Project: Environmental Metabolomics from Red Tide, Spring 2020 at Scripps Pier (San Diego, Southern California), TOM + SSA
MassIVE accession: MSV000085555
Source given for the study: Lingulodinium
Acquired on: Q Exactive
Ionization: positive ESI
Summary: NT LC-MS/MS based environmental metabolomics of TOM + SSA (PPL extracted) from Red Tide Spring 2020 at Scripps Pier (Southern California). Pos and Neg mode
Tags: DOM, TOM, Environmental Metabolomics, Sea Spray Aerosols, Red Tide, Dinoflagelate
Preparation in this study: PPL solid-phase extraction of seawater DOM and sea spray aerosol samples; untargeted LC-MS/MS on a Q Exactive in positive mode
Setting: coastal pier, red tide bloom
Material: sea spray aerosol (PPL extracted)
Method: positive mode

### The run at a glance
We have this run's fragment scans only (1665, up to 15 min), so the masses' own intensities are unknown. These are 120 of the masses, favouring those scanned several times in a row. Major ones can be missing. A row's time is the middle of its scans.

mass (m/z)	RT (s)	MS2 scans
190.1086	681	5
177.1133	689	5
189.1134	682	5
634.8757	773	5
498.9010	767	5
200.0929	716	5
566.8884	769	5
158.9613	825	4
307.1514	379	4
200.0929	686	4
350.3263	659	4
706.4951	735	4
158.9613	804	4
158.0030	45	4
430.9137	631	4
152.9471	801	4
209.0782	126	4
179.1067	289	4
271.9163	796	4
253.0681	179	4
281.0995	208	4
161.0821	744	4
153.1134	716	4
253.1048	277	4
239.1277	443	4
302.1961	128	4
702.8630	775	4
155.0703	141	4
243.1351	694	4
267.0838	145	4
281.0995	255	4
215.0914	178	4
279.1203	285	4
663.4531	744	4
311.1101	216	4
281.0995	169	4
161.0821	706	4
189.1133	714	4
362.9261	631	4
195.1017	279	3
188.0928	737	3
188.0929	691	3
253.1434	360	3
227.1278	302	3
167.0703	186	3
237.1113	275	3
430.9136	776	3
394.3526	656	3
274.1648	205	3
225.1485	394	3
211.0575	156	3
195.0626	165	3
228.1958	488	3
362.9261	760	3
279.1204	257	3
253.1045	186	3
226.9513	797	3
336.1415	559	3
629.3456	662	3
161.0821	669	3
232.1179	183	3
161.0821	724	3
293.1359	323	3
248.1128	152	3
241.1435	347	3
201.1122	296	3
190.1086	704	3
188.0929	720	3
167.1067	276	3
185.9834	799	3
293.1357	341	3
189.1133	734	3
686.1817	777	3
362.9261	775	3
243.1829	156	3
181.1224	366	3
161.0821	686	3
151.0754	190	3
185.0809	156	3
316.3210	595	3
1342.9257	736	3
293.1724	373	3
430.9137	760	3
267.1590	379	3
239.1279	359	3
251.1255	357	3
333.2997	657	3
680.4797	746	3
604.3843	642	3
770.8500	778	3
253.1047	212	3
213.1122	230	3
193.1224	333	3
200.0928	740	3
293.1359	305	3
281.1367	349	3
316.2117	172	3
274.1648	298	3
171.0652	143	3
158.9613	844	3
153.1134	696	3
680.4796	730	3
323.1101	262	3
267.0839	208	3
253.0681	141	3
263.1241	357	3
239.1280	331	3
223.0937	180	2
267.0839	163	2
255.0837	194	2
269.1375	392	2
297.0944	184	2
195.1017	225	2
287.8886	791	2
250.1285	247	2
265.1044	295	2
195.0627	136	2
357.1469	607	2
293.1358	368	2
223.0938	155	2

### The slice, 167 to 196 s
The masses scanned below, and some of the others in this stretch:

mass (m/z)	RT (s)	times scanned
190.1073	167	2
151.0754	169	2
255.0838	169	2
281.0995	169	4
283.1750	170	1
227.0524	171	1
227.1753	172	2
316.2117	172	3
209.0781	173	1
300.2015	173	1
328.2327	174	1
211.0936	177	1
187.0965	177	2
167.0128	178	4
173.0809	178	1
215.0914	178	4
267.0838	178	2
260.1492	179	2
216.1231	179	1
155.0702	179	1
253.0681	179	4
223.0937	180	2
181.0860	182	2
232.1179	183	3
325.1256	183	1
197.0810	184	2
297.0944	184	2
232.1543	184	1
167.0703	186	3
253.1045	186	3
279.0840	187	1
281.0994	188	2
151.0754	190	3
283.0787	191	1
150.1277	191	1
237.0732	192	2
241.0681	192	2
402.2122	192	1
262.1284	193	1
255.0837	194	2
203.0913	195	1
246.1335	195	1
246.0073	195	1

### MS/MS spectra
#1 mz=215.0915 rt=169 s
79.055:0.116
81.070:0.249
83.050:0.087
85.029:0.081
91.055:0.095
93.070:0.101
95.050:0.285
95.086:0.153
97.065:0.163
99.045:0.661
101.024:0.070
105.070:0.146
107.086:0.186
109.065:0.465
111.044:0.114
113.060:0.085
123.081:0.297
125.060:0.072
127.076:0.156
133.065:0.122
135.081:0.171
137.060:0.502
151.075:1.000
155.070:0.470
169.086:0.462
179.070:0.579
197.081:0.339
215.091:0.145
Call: Ion C10H15O5+, likely [M+H]+ of C10H14O5; structure open. Estimated probability 0.90.
Peak formulas, by exact mass:
79.055 C6H7+ (C4H8O5 lost)
81.070 C6H9+ (C4H6O5 lost)
83.050 C5H7O+ (C5H8O4 lost)
85.029 C4H5O2+ (C6H10O3 lost)
91.055 C7H7+ (C3H8O5 lost)
93.070 C7H9+ (C3H6O5 lost)
95.050 C6H7O+ (C4H8O4 lost)
95.086 C7H11+ (C3H4O5 lost)
97.065 C6H9O+ (C4H6O4 lost)
99.045 C5H7O2+ (C5H8O3 lost)
101.024 C4H5O3+ (C6H10O2 lost)
105.070 C8H9+ (C2H6O5 lost)
107.086 C8H11+ (C2H4O5 lost)
109.065 C7H9O+ (C3H6O4 lost)
111.044 C6H7O2+ (C4H8O3 lost)
113.060 C6H9O2+ (C4H6O3 lost)
123.081 C8H11O+ (C2H4O4 lost)
125.060 C7H9O2+ (C3H6O3 lost)
127.076 C7H11O2+ (C3H4O3 lost)
133.065 C9H9O+
135.081 C9H11O+ (CH4O4 lost)
137.060 C8H9O2+ (C2H6O3 lost)
151.075 C9H11O2+ (CH2O2 + H2O lost)
155.070 C8H11O3+ (C2H4O2 lost)
169.086 C9H13O3+ (CH2O2 lost)
179.070 C10H11O3+ (2 H2O lost)
197.081 C10H13O4+ (H2O lost)
215.091 C10H15O5+ precursor

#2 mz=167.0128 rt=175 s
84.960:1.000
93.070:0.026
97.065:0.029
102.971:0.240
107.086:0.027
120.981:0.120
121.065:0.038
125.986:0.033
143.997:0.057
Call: Likely inorganic or metal-containing ion. Estimated probability 0.80.

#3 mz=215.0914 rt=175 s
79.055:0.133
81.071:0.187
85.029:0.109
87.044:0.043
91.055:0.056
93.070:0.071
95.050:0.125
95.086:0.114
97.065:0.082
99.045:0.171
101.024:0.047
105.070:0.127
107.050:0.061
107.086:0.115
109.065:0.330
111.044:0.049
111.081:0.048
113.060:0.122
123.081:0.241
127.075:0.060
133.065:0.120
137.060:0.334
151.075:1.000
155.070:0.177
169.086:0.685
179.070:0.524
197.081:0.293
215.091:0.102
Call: The ion is C10H15O5+. Estimated probability 1.00.
Peak formulas, by exact mass:
79.055 C6H7+ (C4H8O5 lost)
81.071 C6H9+ (C4H6O5 lost)
85.029 C4H5O2+ (C6H10O3 lost)
87.044 C4H7O2+ (C6H8O3 lost)
91.055 C7H7+ (C3H8O5 lost)
93.070 C7H9+ (C3H6O5 lost)
95.050 C6H7O+ (C4H8O4 lost)
95.086 C7H11+ (C3H4O5 lost)
97.065 C6H9O+ (C4H6O4 lost)
99.045 C5H7O2+ (C5H8O3 lost)
101.024 C4H5O3+ (C6H10O2 lost)
105.070 C8H9+ (C2H6O5 lost)
107.050 C7H7O+ (C3H8O4 lost)
107.086 C8H11+ (C2H4O5 lost)
109.065 C7H9O+ (C3H6O4 lost)
111.044 C6H7O2+ (C4H8O3 lost)
111.081 C7H11O+ (C3H4O4 lost)
113.060 C6H9O2+ (C4H6O3 lost)
123.081 C8H11O+ (C2H4O4 lost)
127.075 C7H11O2+ (C3H4O3 lost)
133.065 C9H9O+
137.060 C8H9O2+ (C2H6O3 lost)
151.075 C9H11O2+ (CH2O2 + H2O lost)
155.070 C8H11O3+ (C2H4O2 lost)
169.086 C9H13O3+ (CH2O2 lost)
179.070 C10H11O3+ (2 H2O lost)
197.081 C10H13O4+ (H2O lost)
215.091 C10H15O5+ precursor

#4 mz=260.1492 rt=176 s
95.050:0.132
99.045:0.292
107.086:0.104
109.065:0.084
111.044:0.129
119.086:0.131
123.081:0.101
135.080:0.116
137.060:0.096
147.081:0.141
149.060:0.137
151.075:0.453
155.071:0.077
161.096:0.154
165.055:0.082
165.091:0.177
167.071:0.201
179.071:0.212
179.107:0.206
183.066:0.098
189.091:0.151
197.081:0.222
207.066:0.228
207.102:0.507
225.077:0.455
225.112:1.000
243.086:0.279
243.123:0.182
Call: Ion C12H22NO5+, likely [M+NH4]+ of C12H18O5; structure open. Estimated probability 0.93.
Peak formulas, by exact mass:
95.050 C6H7O+ (C6H15NO4 lost)
99.045 C5H7O2+ (C7H15NO3 lost)
107.086 C8H11+ (C4H11NO5 lost)
109.065 C7H9O+ (C5H13NO4 lost)
111.044 C6H7O2+ (C6H15NO3 lost)
119.086 C9H11+
123.081 C8H11O+ (C4H11NO4 lost)
135.080 C9H11O+
137.060 C8H9O2+
147.081 C10H11O+
149.060 C9H9O2+
151.075 C9H11O2+
155.071 C8H11O3+ (C4H11NO2 lost)
161.096 C11H13O+
165.055 C9H9O3+
165.091 C10H13O2+
167.071 C9H11O3+
179.071 C10H11O3+
179.107 C11H15O2+
183.066 C9H11O4+
189.091 C12H13O2+
197.081 C10H13O4+
207.102 C12H15O3+ (2 H2O + NH3 lost)
225.112 C12H17O4+ (H2O + NH3 lost)
243.123 C12H19O5+ (NH3 lost)

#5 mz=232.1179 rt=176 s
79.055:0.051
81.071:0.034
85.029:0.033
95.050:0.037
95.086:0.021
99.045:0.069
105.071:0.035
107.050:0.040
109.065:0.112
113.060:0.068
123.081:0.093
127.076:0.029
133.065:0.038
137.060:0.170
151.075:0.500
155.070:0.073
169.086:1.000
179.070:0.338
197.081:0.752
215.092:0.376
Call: Elutes with scan 1, and the two masses fit one molecule, C10H14O5, as [M+H]+ there and [M+NH4]+ here. The ion is then C10H18NO5+.
Peak formulas, by exact mass:
79.055 C6H7+ (C4H11NO5 lost)
99.045 C5H7O2+ (C5H11NO3 lost)
107.050 C7H7O+
109.065 C7H9O+ (C3H9NO4 lost)
113.060 C6H9O2+ (C4H9NO3 lost)
123.081 C8H11O+ (C2H7NO4 lost)
137.060 C8H9O2+
151.075 C9H11O2+
155.070 C8H11O3+ (C2H7NO2 lost)
169.086 C9H13O3+ (CH5NO2 lost)
179.070 C10H11O3+ (2 H2O + NH3 lost)
197.081 C10H13O4+ (H2O + NH3 lost)
215.092 C10H15O5+ (NH3 lost)

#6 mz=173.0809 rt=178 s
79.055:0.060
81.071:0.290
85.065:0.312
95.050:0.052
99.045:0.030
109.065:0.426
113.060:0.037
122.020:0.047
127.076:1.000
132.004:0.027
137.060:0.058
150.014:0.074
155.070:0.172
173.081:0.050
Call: Ion C8H13O4+, likely [M+H]+ of C8H12O4; structure open. Estimated probability 0.85.
Peak formulas, by exact mass:
79.055 C6H7+ (C2H6O4 lost)
81.071 C6H9+ (C2H4O4 lost)
85.065 C5H9O+ (C3H4O3 lost)
95.050 C6H7O+ (C2H6O3 lost)
109.065 C7H9O+ (CH2O2 + H2O lost)
127.076 C7H11O2+ (CH2O2 lost)
137.060 C8H9O2+ (2 H2O lost)
155.070 C8H11O3+ (H2O lost)
173.081 C8H13O4+ precursor

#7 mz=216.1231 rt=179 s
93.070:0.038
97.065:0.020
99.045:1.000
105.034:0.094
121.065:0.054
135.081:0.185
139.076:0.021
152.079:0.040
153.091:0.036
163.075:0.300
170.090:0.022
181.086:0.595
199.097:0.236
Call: The ion is C10H18NO4+. Estimated probability 1.00.
Peak formulas, by exact mass:
99.045 C5H7O2+ (C5H11NO2 lost)
105.034 C7H5O+
121.065 C8H9O+
135.081 C9H11O+
163.075 C10H11O2+ (2 H2O + NH3 lost)
181.086 C10H13O3+ (H2O + NH3 lost)
199.097 C10H15O4+ (NH3 lost)

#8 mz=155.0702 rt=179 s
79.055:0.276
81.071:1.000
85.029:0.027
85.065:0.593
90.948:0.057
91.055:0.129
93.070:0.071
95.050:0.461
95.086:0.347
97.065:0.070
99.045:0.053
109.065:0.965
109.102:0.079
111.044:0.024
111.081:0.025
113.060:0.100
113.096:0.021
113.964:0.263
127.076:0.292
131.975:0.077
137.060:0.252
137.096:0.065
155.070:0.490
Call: Comes out with scan 6, and together they fit one molecule, C8H12O4, as [M+H]+ there and [M+H-H2O]+ here. So this ion is probably C8H11O3+.
Peak formulas, by exact mass:
79.055 C6H7+ (C2H4O3 lost)
81.071 C6H9+ (C2H2O3 lost)
85.065 C5H9O+ (C3H2O2 lost)
91.055 C7H7+ (CH2O2 + H2O lost)
93.070 C7H9+ (CH2O3 lost)
95.050 C6H7O+ (C2H4O2 lost)
97.065 C6H9O+ (C2H2O2 lost)
99.045 C5H7O2+ (C3H4O lost)
109.065 C7H9O+ (CH2O2 lost)
113.060 C6H9O2+ (C2H2O lost)
127.076 C7H11O2+ (CO lost)
137.060 C8H9O2+ (H2O lost)
155.070 C8H11O3+ precursor

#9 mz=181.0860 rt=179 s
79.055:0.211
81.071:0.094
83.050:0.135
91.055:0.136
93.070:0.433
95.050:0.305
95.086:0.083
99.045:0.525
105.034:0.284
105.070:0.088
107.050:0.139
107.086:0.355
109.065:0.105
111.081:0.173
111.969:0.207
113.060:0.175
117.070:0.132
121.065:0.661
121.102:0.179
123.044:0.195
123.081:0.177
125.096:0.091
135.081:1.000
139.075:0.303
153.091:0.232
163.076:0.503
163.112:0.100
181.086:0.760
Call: The ion is C10H13O3+. Estimated probability 1.00.
Peak formulas, by exact mass:
79.055 C6H7+ (C4H6O3 lost)
81.071 C6H9+ (C4H4O3 lost)
83.050 C5H7O+ (C5H6O2 lost)
91.055 C7H7+ (C3H6O3 lost)
93.070 C7H9+ (C3H4O3 lost)
95.050 C6H7O+ (C4H6O2 lost)
95.086 C7H11+ (C3H2O3 lost)
99.045 C5H7O2+ (C5H6O lost)
105.034 C7H5O+ (C3H8O2 lost)
105.070 C8H9+ (C2H4O3 lost)
107.050 C7H7O+ (C3H6O2 lost)
107.086 C8H11+ (C2H2O3 lost)
109.065 C7H9O+ (C3H4O2 lost)
111.081 C7H11O+ (C3H2O2 lost)
113.060 C6H9O2+ (C4H4O lost)
117.070 C9H9+ (CH2O2 + H2O lost)
121.065 C8H9O+ (C2H4O2 lost)
123.044 C7H7O2+ (C3H6O lost)
123.081 C8H11O+ (C2H2O2 lost)
125.096 C8H13O+ (C2O2 lost)
135.081 C9H11O+ (CH2O2 lost)
139.075 C8H11O2+ (C2H2O lost)
153.091 C9H13O2+ (CO lost)
163.076 C10H11O2+ (H2O lost)
181.086 C10H13O3+ precursor

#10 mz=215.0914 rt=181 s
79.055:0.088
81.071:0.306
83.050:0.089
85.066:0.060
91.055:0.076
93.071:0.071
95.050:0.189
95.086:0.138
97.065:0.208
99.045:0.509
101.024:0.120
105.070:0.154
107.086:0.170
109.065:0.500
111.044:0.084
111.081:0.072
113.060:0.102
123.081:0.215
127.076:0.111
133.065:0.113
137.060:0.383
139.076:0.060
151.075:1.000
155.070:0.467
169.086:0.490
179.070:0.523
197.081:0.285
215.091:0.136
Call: The ion is C10H15O5+. Estimated probability 1.00.
Peak formulas, by exact mass:
79.055 C6H7+ (C4H8O5 lost)
81.071 C6H9+ (C4H6O5 lost)
83.050 C5H7O+ (C5H8O4 lost)
85.066 C5H9O+ (C5H6O4 lost)
91.055 C7H7+ (C3H8O5 lost)
93.071 C7H9+ (C3H6O5 lost)
95.050 C6H7O+ (C4H8O4 lost)
95.086 C7H11+ (C3H4O5 lost)
97.065 C6H9O+ (C4H6O4 lost)
99.045 C5H7O2+ (C5H8O3 lost)
101.024 C4H5O3+ (C6H10O2 lost)
105.070 C8H9+ (C2H6O5 lost)
107.086 C8H11+ (C2H4O5 lost)
109.065 C7H9O+ (C3H6O4 lost)
111.044 C6H7O2+ (C4H8O3 lost)
111.081 C7H11O+ (C3H4O4 lost)
113.060 C6H9O2+ (C4H6O3 lost)
123.081 C8H11O+ (C2H4O4 lost)
127.076 C7H11O2+ (C3H4O3 lost)
133.065 C9H9O+
137.060 C8H9O2+ (C2H6O3 lost)
139.076 C8H11O2+ (C2H4O3 lost)
151.075 C9H11O2+ (CH2O2 + H2O lost)
155.070 C8H11O3+ (C2H4O2 lost)
169.086 C9H13O3+ (CH2O2 lost)
179.070 C10H11O3+ (2 H2O lost)
197.081 C10H13O4+ (H2O lost)
215.091 C10H15O5+ precursor

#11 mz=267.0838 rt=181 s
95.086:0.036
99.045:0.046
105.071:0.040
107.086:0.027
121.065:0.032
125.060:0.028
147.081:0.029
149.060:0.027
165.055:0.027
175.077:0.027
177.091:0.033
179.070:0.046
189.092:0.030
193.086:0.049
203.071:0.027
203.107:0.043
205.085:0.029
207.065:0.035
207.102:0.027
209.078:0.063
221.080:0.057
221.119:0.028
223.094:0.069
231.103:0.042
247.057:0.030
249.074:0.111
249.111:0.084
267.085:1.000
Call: Ion C11H16NaO6+, likely [M+Na]+ of C11H16O6; structure open. Estimated probability 0.87.
Peak formulas, by exact mass:
95.086 C7H11+ (C4H5NaO6 lost)
99.045 C5H7O2+ (C6H9NaO4 lost)
105.071 C8H9+ (C3H7NaO6 lost)
107.086 C8H11+ (C3H5NaO6 lost)
121.065 C8H9O+ (C3H7NaO5 lost)
125.060 C7H9O2+ (C4H7NaO4 lost)
147.081 C10H11O+
149.060 C9H9O2+
165.055 C9H9O3+
175.077 C11H11O2+
193.086 C11H13O3+
205.085 C10H14NaO3+ (CH2O3 lost)
207.065 C11H11O4+
209.078 C9H14NaO4+ (C2H2O2 lost)
223.094 C10H16NaO4+ (CO2 lost)
249.074 C11H14NaO5+ (H2O lost)
267.085 C11H16NaO6+ precursor

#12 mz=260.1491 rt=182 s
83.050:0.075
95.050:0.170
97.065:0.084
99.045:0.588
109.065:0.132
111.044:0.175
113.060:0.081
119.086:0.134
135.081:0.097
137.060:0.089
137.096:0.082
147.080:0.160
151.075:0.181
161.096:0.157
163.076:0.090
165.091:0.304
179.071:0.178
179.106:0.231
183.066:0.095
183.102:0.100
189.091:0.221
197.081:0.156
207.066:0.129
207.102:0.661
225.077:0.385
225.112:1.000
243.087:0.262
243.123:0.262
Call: The ion is C12H22NO5+. Estimated probability 1.00.
Peak formulas, by exact mass:
83.050 C5H7O+ (C7H15NO4 lost)
95.050 C6H7O+ (C6H15NO4 lost)
97.065 C6H9O+ (C6H13NO4 lost)
99.045 C5H7O2+ (C7H15NO3 lost)
109.065 C7H9O+ (C5H13NO4 lost)
111.044 C6H7O2+ (C6H15NO3 lost)
113.060 C6H9O2+ (C6H13NO3 lost)
119.086 C9H11+
135.081 C9H11O+
137.060 C8H9O2+
137.096 C9H13O+ (C3H9NO4 lost)
147.080 C10H11O+
151.075 C9H11O2+
161.096 C11H13O+
163.076 C10H11O2+
165.091 C10H13O2+
179.071 C10H11O3+
179.106 C11H15O2+
183.066 C9H11O4+
183.102 C10H15O3+ (C2H7NO2 lost)
189.091 C12H13O2+
197.081 C10H13O4+
207.102 C12H15O3+ (2 H2O + NH3 lost)
225.112 C12H17O4+ (H2O + NH3 lost)
243.123 C12H19O5+ (NH3 lost)

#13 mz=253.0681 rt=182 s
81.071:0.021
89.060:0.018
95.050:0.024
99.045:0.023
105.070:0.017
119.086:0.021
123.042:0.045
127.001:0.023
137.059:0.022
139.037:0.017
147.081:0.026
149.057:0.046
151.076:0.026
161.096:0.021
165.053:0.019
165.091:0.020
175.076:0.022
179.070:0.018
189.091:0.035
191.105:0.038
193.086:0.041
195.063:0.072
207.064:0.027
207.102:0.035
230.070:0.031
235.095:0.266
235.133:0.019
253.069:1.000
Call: The ion is C10H14NaO6+. This ion alone may not settle the call.

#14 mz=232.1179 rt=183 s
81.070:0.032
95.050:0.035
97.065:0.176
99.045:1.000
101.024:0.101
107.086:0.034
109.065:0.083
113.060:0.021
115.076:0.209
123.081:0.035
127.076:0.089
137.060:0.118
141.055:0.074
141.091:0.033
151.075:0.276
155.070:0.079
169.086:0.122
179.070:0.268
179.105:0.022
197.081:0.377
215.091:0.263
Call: This mass peaks at the same time as that of scan 1, and the two masses fit one molecule, C10H14O5, as [M+H]+ there and [M+NH4]+ here. So this ion is probably C10H18NO5+.
Peak formulas, by exact mass:
97.065 C6H9O+ (C4H9NO4 lost)
99.045 C5H7O2+ (C5H11NO3 lost)
101.024 C4H5O3+ (C6H13NO2 lost)
109.065 C7H9O+ (C3H9NO4 lost)
115.076 C6H11O2+ (C4H7NO3 lost)
127.076 C7H11O2+ (C3H7NO3 lost)
137.060 C8H9O2+
141.055 C7H9O3+ (C3H9NO2 lost)
151.075 C9H11O2+
155.070 C8H11O3+ (C2H7NO2 lost)
169.086 C9H13O3+ (CH5NO2 lost)
179.070 C10H11O3+ (2 H2O + NH3 lost)
197.081 C10H13O4+ (H2O + NH3 lost)
215.091 C10H15O5+ (NH3 lost)

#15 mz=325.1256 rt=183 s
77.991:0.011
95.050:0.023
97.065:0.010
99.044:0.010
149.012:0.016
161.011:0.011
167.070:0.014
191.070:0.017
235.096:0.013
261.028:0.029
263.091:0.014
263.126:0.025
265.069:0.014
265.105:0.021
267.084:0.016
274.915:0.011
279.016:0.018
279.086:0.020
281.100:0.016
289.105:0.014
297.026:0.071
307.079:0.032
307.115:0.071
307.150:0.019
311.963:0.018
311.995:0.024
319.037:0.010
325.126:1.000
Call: Best ion formula, uncertain: C14H22NaO7+.

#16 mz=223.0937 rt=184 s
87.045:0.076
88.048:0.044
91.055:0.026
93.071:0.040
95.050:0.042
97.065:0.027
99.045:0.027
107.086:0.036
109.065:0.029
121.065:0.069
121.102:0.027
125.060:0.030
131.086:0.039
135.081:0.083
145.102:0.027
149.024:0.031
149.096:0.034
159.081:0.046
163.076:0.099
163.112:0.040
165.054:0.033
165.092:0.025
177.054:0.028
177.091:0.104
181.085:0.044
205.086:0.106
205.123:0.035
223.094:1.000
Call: Best ion formula, uncertain: C10H16NaO4+. Estimated probability 0.68.
Peak formulas, by exact mass:
87.045 C4H7O2+ (C6H9NaO2 lost)
91.055 C7H7+
93.071 C7H9+ (C3H7NaO4 lost)
95.050 C6H7O+ (C4H9NaO3 lost)
97.065 C6H9O+ (C4H7NaO3 lost)
99.045 C5H7O2+ (C5H9NaO2 lost)
107.086 C8H11+ (C2H5NaO4 lost)
109.065 C7H9O+ (C3H7NaO3 lost)
121.065 C8H9O+
121.102 C9H13+ (CH3NaO4 lost)
125.060 C7H9O2+ (C3H7NaO2 lost)
131.086 C10H11+
135.081 C9H11O+
149.096 C10H13O+
163.076 C10H11O2+
165.092 C10H13O2+
223.094 C10H16NaO4+ precursor

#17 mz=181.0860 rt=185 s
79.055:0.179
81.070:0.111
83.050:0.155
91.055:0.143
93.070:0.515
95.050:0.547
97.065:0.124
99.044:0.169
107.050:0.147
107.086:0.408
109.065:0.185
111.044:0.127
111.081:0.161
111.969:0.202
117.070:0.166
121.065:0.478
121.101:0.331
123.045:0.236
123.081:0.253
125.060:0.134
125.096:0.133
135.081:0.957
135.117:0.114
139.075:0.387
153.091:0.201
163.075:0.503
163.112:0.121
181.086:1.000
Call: The ion is C10H13O3+. Estimated probability 1.00.
Peak formulas, by exact mass:
79.055 C6H7+ (C4H6O3 lost)
81.070 C6H9+ (C4H4O3 lost)
83.050 C5H7O+ (C5H6O2 lost)
91.055 C7H7+ (C3H6O3 lost)
93.070 C7H9+ (C3H4O3 lost)
95.050 C6H7O+ (C4H6O2 lost)
97.065 C6H9O+ (C4H4O2 lost)
99.044 C5H7O2+ (C5H6O lost)
107.050 C7H7O+ (C3H6O2 lost)
107.086 C8H11+ (C2H2O3 lost)
109.065 C7H9O+ (C3H4O2 lost)
111.044 C6H7O2+ (C4H6O lost)
111.081 C7H11O+ (C3H2O2 lost)
117.070 C9H9+ (CH2O2 + H2O lost)
121.065 C8H9O+ (C2H4O2 lost)
123.045 C7H7O2+ (C3H6O lost)
123.081 C8H11O+ (C2H2O2 lost)
125.060 C7H9O2+ (C3H4O lost)
125.096 C8H13O+ (C2O2 lost)
135.081 C9H11O+ (CH2O2 lost)
139.075 C8H11O2+ (C2H2O lost)
153.091 C9H13O2+ (CO lost)
163.075 C10H11O2+ (H2O lost)
181.086 C10H13O3+ precursor

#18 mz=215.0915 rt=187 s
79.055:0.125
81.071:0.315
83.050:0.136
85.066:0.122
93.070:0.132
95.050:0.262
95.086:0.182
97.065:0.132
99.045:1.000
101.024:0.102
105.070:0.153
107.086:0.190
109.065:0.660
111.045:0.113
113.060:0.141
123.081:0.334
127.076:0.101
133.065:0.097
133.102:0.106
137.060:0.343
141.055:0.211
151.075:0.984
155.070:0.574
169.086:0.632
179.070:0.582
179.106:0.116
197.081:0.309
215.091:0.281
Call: The ion is C10H15O5+. Estimated probability 1.00.
Peak formulas, by exact mass:
79.055 C6H7+ (C4H8O5 lost)
81.071 C6H9+ (C4H6O5 lost)
83.050 C5H7O+ (C5H8O4 lost)
85.066 C5H9O+ (C5H6O4 lost)
93.070 C7H9+ (C3H6O5 lost)
95.050 C6H7O+ (C4H8O4 lost)
95.086 C7H11+ (C3H4O5 lost)
97.065 C6H9O+ (C4H6O4 lost)
99.045 C5H7O2+ (C5H8O3 lost)
101.024 C4H5O3+ (C6H10O2 lost)
105.070 C8H9+ (C2H6O5 lost)
107.086 C8H11+ (C2H4O5 lost)
109.065 C7H9O+ (C3H6O4 lost)
111.045 C6H7O2+ (C4H8O3 lost)
113.060 C6H9O2+ (C4H6O3 lost)
123.081 C8H11O+ (C2H4O4 lost)
127.076 C7H11O2+ (C3H4O3 lost)
133.065 C9H9O+
137.060 C8H9O2+ (C2H6O3 lost)
141.055 C7H9O3+ (C3H6O2 lost)
151.075 C9H11O2+ (CH2O2 + H2O lost)
155.070 C8H11O3+ (C2H4O2 lost)
169.086 C9H13O3+ (CH2O2 lost)
179.070 C10H11O3+ (2 H2O lost)
197.081 C10H13O4+ (H2O lost)
215.091 C10H15O5+ precursor

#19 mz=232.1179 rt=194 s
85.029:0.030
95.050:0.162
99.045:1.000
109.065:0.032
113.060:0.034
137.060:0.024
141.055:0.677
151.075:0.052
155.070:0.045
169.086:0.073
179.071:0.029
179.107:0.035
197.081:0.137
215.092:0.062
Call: This mass peaks at the same time as that of scan 1, and together they fit one molecule, C10H14O5, as [M+H]+ there and [M+NH4]+ here. The ion is then C10H18NO5+.
Peak formulas, by exact mass:
95.050 C6H7O+ (C4H11NO4 lost)
99.045 C5H7O2+ (C5H11NO3 lost)
141.055 C7H9O3+ (C3H9NO2 lost)
151.075 C9H11O2+
155.070 C8H11O3+ (C2H7NO2 lost)
169.086 C9H13O3+ (CH5NO2 lost)
197.081 C10H13O4+ (H2O + NH3 lost)
215.092 C10H15O5+ (NH3 lost)

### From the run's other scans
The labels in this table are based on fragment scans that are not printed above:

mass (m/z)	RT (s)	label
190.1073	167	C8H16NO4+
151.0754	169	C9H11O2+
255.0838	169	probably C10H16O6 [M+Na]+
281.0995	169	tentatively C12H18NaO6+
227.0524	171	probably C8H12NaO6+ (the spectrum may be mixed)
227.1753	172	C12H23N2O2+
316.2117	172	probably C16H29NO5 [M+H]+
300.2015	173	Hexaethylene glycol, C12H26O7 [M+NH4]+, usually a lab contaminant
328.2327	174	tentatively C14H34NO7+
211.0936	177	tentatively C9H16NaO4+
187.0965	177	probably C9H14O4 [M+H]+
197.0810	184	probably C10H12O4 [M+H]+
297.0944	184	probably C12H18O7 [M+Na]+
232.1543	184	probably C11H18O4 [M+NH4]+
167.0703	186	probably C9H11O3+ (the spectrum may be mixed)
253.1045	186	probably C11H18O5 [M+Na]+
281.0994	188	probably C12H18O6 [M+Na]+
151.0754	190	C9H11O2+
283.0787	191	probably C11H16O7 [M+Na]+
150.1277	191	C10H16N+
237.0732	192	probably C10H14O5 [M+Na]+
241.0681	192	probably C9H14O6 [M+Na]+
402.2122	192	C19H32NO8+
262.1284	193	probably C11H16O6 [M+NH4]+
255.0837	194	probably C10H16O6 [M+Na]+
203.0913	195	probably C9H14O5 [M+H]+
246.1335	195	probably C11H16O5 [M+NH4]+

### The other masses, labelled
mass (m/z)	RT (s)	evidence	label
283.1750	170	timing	probably [M+H]+ of the molecule that gives 300.2015 (Hexaethylene glycol), usually a lab contaminant
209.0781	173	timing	probably [M+Na]+ of the molecule that gives 187.0965 (C9H14O4)
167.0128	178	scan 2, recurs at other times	probably an inorganic or metal-containing ion (perhaps background, or a peak's tail)
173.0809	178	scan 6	probably C8H12O4 [M+H]+
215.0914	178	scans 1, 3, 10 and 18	probably C10H14O5 [M+H]+
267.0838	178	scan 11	probably C11H16O6 [M+Na]+
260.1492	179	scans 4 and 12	probably C12H18O5 [M+NH4]+
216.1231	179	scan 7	C10H18NO4+
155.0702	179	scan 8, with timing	probably [M+H-H2O]+ of the molecule that gives 173.0809 (C8H12O4)
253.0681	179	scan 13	probably C10H14NaO6+
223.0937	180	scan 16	tentatively C10H16NaO4+
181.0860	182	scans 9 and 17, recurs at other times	C10H13O3+ (perhaps background, or a peak's tail)
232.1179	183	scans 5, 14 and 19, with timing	probably [M+NH4]+ of the molecule that gives 215.0914 (C10H14O5)
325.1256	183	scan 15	tentatively C14H22NaO7+
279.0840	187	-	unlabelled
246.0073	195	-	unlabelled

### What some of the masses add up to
- At 173 s, 2 masses probably come from one molecule, Hexaethylene glycol (C12H26O7), usually a lab contaminant: 300.2015 [M+NH4]+ and 283.1750 [M+H]+.
- At 177 s, 2 masses probably come from one molecule, C9H14O4: 187.0965 [M+H]+ and 209.0781 [M+Na]+.
- At 178 s, 2 masses probably come from one molecule, C8H12O4: 173.0809 [M+H]+ and 155.0702 [M+H-H2O]+.
- At 178 s, 2 masses probably come from one molecule, C10H14O5: 215.0914 [M+H]+ and 232.1179 [M+NH4]+.